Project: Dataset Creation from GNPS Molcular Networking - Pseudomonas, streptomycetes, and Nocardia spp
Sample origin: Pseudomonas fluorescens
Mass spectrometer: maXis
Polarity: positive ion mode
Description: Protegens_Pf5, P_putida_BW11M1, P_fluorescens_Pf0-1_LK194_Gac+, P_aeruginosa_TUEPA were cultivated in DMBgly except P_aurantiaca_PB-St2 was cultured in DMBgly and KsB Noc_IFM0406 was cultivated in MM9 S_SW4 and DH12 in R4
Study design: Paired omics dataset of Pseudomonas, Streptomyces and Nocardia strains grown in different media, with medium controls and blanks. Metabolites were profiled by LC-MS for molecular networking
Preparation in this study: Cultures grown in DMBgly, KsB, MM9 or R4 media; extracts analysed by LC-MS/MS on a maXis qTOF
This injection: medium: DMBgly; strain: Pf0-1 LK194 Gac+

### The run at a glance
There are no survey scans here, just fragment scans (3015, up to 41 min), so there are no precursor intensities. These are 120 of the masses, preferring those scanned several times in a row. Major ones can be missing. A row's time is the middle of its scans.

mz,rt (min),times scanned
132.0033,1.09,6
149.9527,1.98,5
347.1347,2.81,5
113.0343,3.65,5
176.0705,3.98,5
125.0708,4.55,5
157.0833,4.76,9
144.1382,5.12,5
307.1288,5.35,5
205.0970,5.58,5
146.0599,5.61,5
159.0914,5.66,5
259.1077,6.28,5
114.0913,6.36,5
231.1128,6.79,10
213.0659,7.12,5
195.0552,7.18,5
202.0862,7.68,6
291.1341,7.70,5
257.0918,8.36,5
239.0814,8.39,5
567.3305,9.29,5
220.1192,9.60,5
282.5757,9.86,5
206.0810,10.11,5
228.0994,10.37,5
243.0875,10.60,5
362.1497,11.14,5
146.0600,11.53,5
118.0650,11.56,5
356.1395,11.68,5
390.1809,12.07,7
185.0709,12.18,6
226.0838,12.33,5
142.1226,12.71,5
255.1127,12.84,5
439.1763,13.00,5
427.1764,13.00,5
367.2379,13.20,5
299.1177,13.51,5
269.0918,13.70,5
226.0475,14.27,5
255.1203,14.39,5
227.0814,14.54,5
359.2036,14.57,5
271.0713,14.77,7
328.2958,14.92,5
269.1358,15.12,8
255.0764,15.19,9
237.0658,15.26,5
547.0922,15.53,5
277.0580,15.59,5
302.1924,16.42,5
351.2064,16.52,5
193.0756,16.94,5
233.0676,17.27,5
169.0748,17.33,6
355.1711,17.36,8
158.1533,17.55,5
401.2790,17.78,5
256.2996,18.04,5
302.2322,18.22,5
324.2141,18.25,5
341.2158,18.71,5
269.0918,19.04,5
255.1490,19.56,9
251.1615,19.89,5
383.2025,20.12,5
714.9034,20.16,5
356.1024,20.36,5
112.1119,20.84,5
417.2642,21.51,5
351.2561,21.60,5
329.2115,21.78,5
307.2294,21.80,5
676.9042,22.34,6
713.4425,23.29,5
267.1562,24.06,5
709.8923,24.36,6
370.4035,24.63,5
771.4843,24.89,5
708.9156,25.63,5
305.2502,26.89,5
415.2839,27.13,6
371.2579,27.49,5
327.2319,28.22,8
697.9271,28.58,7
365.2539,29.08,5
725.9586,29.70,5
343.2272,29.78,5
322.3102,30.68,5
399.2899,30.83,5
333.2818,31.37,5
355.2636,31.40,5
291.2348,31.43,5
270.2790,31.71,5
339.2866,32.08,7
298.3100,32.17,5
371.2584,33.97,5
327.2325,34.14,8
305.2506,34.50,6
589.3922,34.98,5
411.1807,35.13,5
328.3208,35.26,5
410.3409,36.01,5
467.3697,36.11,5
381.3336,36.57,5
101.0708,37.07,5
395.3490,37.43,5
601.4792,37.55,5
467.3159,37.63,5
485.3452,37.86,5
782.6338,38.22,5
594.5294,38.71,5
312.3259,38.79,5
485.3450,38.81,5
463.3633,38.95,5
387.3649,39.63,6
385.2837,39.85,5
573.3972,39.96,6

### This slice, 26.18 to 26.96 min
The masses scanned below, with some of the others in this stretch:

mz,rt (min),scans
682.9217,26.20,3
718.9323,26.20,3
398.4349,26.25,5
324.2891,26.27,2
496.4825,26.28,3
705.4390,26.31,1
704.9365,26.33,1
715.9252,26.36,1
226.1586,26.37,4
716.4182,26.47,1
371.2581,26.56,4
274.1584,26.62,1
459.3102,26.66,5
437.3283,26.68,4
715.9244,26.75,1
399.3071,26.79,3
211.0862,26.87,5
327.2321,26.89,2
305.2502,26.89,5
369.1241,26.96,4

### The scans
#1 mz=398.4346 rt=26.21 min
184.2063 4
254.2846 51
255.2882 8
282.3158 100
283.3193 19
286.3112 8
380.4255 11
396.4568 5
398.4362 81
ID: [M]+ of C26H56NO; a weak lead is decyl-hydroxy-dioctylazanium, CCCCCCCCCC[N+](O)(CCCCCCCC)CCCCCCCC or something close to it. Class: Organonitrogen compounds.
Peak formulas, by exact mass:
  184.2063: C12H26N+
  254.2846: C17H36N+
  282.3158: C19H40N+
  286.3112: C18H40NO+
  380.4255: C26H54N+ (H2O lost)
  398.4362: precursor

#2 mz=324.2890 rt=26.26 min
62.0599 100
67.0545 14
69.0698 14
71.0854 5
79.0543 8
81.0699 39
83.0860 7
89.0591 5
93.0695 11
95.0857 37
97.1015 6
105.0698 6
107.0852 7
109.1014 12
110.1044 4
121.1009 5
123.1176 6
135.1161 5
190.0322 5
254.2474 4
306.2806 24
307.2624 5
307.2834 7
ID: Lipid: NAE 18:2 (C20H37NO2, [M+H]+). The chain is known only by its carbons and double bonds.
Peak formulas, by exact mass:
  62.0599: C2H8NO+
  67.0545: C5H7+
  69.0698: C5H9+
  71.0854: C5H11+
  79.0543: C6H7+
  81.0699: C6H9+
  83.0860: C6H11+
  93.0695: C7H9+
  95.0857: C7H11+
  97.1015: C7H13+
  105.0698: C8H9+
  107.0852: C8H11+
  109.1014: C8H13+
  121.1009: C9H13+
  123.1176: C9H15+
  254.2474: C16H32NO+ (C4H6O lost)
  306.2806: C20H36NO+ (H2O lost)
  307.2624: C20H35O2+ (NH3 lost)

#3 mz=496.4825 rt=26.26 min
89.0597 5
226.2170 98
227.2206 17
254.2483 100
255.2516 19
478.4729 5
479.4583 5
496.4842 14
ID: Ion C30H62N3O2+, likely [M+H]+ of C30H61N3O2; structure open. Class: Fatty Acyls.
Peak formulas, by exact mass:
  226.2170: C14H28NO+
  254.2483: C16H32NO+
  478.4729: C30H60N3O+ (H2O lost)
  479.4583: C30H59N2O2+ (NH3 lost)
  496.4842: precursor
Structure candidates for C30H61N3O2 [M+H]+, most likely first:
  0.22 CCCCCCCCCCCCCC(=O)NCCNCCNC(=O)CCCCCCCCCCC (in silico)
  0.78 not listed

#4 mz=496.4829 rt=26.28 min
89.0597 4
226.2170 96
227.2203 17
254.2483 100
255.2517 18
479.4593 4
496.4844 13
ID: Ion C30H62N3O2+, likely [M+H]+ of C30H61N3O2; structure open. Class: Fatty Acyls.
Peak formulas, by exact mass:
  226.2170: C14H28NO+
  254.2483: C16H32NO+
  479.4593: C30H59N2O2+ (NH3 lost)
  496.4844: precursor
Structure candidates for C30H61N3O2 [M+H]+, most likely first:
  0.22 CCCCCCCCCCCCCC(=O)NCCNCCNC(=O)CCCCCCCCCCC (in silico)
  0.78 not listed

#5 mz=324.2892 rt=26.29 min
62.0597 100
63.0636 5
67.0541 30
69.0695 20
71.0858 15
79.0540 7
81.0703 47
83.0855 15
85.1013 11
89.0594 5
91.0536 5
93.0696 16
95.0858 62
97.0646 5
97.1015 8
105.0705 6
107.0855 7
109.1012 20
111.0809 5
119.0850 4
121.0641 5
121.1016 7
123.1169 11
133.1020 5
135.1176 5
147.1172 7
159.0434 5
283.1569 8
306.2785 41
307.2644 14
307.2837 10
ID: NAE 18:2, C20H37NO2, [M+H]+; N-acylethanolamine by its class-specific fragments. The chain is known only by its carbons and double bonds.
Peak formulas, by exact mass:
  62.0597: C2H8NO+
  67.0541: C5H7+
  69.0695: C5H9+
  71.0858: C5H11+
  79.0540: C6H7+
  81.0703: C6H9+
  83.0855: C6H11+
  85.1013: C6H13+
  91.0536: C7H7+
  93.0696: C7H9+
  95.0858: C7H11+
  97.0646: C6H9O+
  97.1015: C7H13+
  105.0705: C8H9+
  107.0855: C8H11+
  109.1012: C8H13+
  111.0809: C7H11O+
  119.0850: C9H11+
  121.0641: C8H9O+
  121.1016: C9H13+
  123.1169: C9H15+
  133.1020: C10H13+
  135.1176: C10H15+
  147.1172: C11H15+
  306.2785: C20H36NO+ (H2O lost)
  307.2644: C20H35O2+ (NH3 lost)

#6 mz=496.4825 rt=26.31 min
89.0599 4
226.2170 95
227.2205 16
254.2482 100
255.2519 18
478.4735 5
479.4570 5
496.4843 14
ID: Ion C30H62N3O2+, likely [M+H]+ of C30H61N3O2; structure open. Class: Fatty Acyls.
Peak formulas, by exact mass:
  226.2170: C14H28NO+
  254.2482: C16H32NO+
  478.4735: C30H60N3O+ (H2O lost)
  479.4570: C30H59N2O2+ (NH3 lost)
  496.4843: precursor
Structure candidates for C30H61N3O2 [M+H]+, most likely first:
  0.22 CCCCCCCCCCCCCC(=O)NCCNCCNC(=O)CCCCCCCCCCC (in silico)
  0.78 not listed

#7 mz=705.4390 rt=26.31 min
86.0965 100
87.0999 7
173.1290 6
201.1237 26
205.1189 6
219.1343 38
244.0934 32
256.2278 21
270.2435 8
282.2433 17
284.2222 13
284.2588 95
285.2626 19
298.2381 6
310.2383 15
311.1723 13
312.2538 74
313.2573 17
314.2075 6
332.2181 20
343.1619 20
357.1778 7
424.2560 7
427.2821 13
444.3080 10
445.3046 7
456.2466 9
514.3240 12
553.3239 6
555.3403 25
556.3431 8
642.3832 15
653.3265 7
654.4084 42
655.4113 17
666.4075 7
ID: Fragments with one fitting formula: 173.1290 C8H17N2O2+, 86.0965 C5H12N+. No confident formula. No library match.

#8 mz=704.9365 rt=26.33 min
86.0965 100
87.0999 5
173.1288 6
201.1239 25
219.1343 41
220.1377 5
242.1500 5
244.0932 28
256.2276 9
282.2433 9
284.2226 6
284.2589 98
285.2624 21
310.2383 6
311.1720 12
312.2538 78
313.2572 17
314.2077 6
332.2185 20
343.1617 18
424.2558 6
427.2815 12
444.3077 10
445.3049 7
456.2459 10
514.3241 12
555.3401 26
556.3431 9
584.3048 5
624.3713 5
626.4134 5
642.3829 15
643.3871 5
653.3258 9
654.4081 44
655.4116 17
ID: Fragments with one fitting formula: 173.1288 C8H17N2O2+, 86.0965 C5H12N+. No confident formula. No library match.

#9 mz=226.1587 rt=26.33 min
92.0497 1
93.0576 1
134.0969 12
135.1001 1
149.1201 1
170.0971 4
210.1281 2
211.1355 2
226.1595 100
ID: The ion is C16H20N+. Class: Benzene and substituted derivatives.
Peak formulas, by exact mass:
  92.0497: C6H6N+
  134.0969: C9H12N+ (C7H8 lost)
  170.0971: C12H12N+ (C4H8 lost)
  210.1281: C15H16N+ (CH4 lost)
  211.1355: C15H17N+•
  226.1595: precursor

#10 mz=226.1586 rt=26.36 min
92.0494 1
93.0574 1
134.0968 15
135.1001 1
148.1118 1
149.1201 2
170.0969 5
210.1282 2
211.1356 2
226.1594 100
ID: The ion is C16H20N+. Class: Benzene and substituted derivatives.
Peak formulas, by exact mass:
  92.0494: C6H6N+
  134.0968: C9H12N+ (C7H8 lost)
  148.1118: C10H14N+ (C6H6 lost)
  149.1201: C10H15N+•
  170.0969: C12H12N+ (C4H8 lost)
  210.1282: C15H16N+ (CH4 lost)
  211.1356: C15H17N+•
  226.1594: precursor

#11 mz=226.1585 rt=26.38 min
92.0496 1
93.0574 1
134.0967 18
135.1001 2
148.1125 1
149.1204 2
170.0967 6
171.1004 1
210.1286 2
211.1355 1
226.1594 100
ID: The ion is C16H20N+. Class: Benzene and substituted derivatives.
Peak formulas, by exact mass:
  92.0496: C6H6N+
  134.0967: C9H12N+ (C7H8 lost)
  148.1125: C10H14N+ (C6H6 lost)
  149.1204: C10H15N+•
  170.0967: C12H12N+ (C4H8 lost)
  210.1286: C15H16N+ (CH4 lost)
  226.1594: precursor

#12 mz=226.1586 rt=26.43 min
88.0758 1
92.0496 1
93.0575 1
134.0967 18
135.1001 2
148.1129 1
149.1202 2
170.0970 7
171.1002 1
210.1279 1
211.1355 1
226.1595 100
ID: The ion is C16H20N+. Class: Benzene and substituted derivatives.
Peak formulas, by exact mass:
  92.0496: C6H6N+
  134.0967: C9H12N+ (C7H8 lost)
  148.1129: C10H14N+ (C6H6 lost)
  149.1202: C10H15N+•
  170.0970: C12H12N+ (C4H8 lost)
  210.1279: C15H16N+ (CH4 lost)
  226.1595: precursor

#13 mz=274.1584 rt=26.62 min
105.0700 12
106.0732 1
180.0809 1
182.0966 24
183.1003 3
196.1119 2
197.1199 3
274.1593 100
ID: Ion C20H20N+, likely [M+H]+ of C20H19N; structure open. Class: Benzene and substituted derivatives.
Peak formulas, by exact mass:
  105.0700: C8H9+
  180.0809: C13H10N+ (C7H10 lost)
  182.0966: C13H12N+ (C7H8 lost)
  196.1119: C14H14N+ (C6H6 lost)
  197.1199: C14H15N+•
  274.1593: precursor

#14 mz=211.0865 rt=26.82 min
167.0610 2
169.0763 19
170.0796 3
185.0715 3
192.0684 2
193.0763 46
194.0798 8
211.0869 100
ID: Ion C13H11N2O+, likely [M+H]+ of C13H10N2O; structure open.
Peak formulas, by exact mass:
  167.0610: C11H7N2+ (C2H4O lost)
  169.0763: C11H9N2+ (C2H2O lost)
  185.0715: C11H9N2O+ (C2H2 lost)
  193.0763: C13H9N2+ (H2O lost)
  211.0869: precursor

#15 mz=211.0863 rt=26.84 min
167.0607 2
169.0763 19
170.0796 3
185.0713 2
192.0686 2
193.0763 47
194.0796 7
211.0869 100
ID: C13H10N2O, seen as [M+H]+. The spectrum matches 1-acetyl beta carboline, CC(=O)c1nccc2c1[nH]c1ccccc12 (MSI level 2). Isomers are not excluded. Class: Alkaloids and derivatives > Harmala alkaloids.
Peak formulas, by exact mass:
  167.0607: C11H7N2+ (C2H4O lost)
  169.0763: C11H9N2+ (C2H2O lost)
  185.0713: C11H9N2O+ (C2H2 lost)
  193.0763: C13H9N2+ (H2O lost)
  211.0869: precursor

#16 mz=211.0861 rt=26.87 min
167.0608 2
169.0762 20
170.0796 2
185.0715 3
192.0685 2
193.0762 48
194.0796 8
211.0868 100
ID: 1-acetyl beta carboline, C13H10N2O, [M+H]+, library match (level 2). SMILES CC(=O)c1nccc2c1[nH]c1ccccc12 Isomers are not excluded. Belongs to Alkaloids and derivatives > Harmala alkaloids.
Peak formulas, by exact mass:
  167.0608: C11H7N2+ (C2H4O lost)
  169.0762: C11H9N2+ (C2H2O lost)
  185.0715: C11H9N2O+ (C2H2 lost)
  193.0762: C13H9N2+ (H2O lost)
  211.0868: precursor

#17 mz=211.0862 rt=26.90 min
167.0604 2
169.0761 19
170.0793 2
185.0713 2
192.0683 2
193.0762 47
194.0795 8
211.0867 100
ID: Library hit: 1-acetyl beta carboline; C13H10N2O; [M+H]+; CC(=O)c1nccc2c1[nH]c1ccccc12. Stereochemistry is not determined. Belongs to Alkaloids and derivatives > Harmala alkaloids.
Peak formulas, by exact mass:
  167.0604: C11H7N2+ (C2H4O lost)
  169.0761: C11H9N2+ (C2H2O lost)
  185.0713: C11H9N2O+ (C2H2 lost)
  193.0762: C13H9N2+ (H2O lost)
  211.0867: precursor

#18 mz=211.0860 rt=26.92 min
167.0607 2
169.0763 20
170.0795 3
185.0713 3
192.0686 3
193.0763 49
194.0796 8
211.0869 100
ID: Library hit: 1-acetyl beta carboline; C13H10N2O; [M+H]+; CC(=O)c1nccc2c1[nH]c1ccccc12. Belongs to Harmala alkaloids.
Peak formulas, by exact mass:
  167.0607: C11H7N2+ (C2H4O lost)
  169.0763: C11H9N2+ (C2H2O lost)
  185.0713: C11H9N2O+ (C2H2 lost)
  193.0763: C13H9N2+ (H2O lost)
  211.0869: precursor

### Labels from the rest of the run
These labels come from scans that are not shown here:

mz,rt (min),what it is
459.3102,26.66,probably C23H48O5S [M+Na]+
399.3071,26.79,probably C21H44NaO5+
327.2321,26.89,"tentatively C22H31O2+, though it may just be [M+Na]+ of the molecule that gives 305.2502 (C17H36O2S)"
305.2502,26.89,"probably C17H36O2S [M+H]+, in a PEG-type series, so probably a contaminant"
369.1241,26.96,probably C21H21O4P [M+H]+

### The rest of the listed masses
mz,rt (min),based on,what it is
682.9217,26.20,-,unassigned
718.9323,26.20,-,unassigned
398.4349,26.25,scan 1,"tentatively decyl-hydroxy-dioctylazanium or an isomer, C26H56NO [M]+"
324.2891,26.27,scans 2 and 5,"NAE 18:2, C20H37NO2 [M+H]+"
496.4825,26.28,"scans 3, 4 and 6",probably C30H61N3O2 [M+H]+
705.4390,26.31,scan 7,unassigned
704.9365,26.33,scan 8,unassigned
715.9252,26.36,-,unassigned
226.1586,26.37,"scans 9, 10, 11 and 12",C16H20N+
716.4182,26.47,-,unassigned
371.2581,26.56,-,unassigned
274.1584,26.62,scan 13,probably C20H19N [M+H]+
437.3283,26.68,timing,probably [M+H]+ of the molecule that gives 459.3102 (C23H48O5S)
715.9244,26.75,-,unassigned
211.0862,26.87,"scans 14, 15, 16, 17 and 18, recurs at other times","putatively 1-acetyl beta carboline, C13H10N2O [M+H]+ (perhaps background, or a peak's tail)"

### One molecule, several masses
- At 26.66 min, 2 masses probably come from one molecule, C23H48O5S: 459.3102 [M+Na]+ and 437.3283 [M+H]+.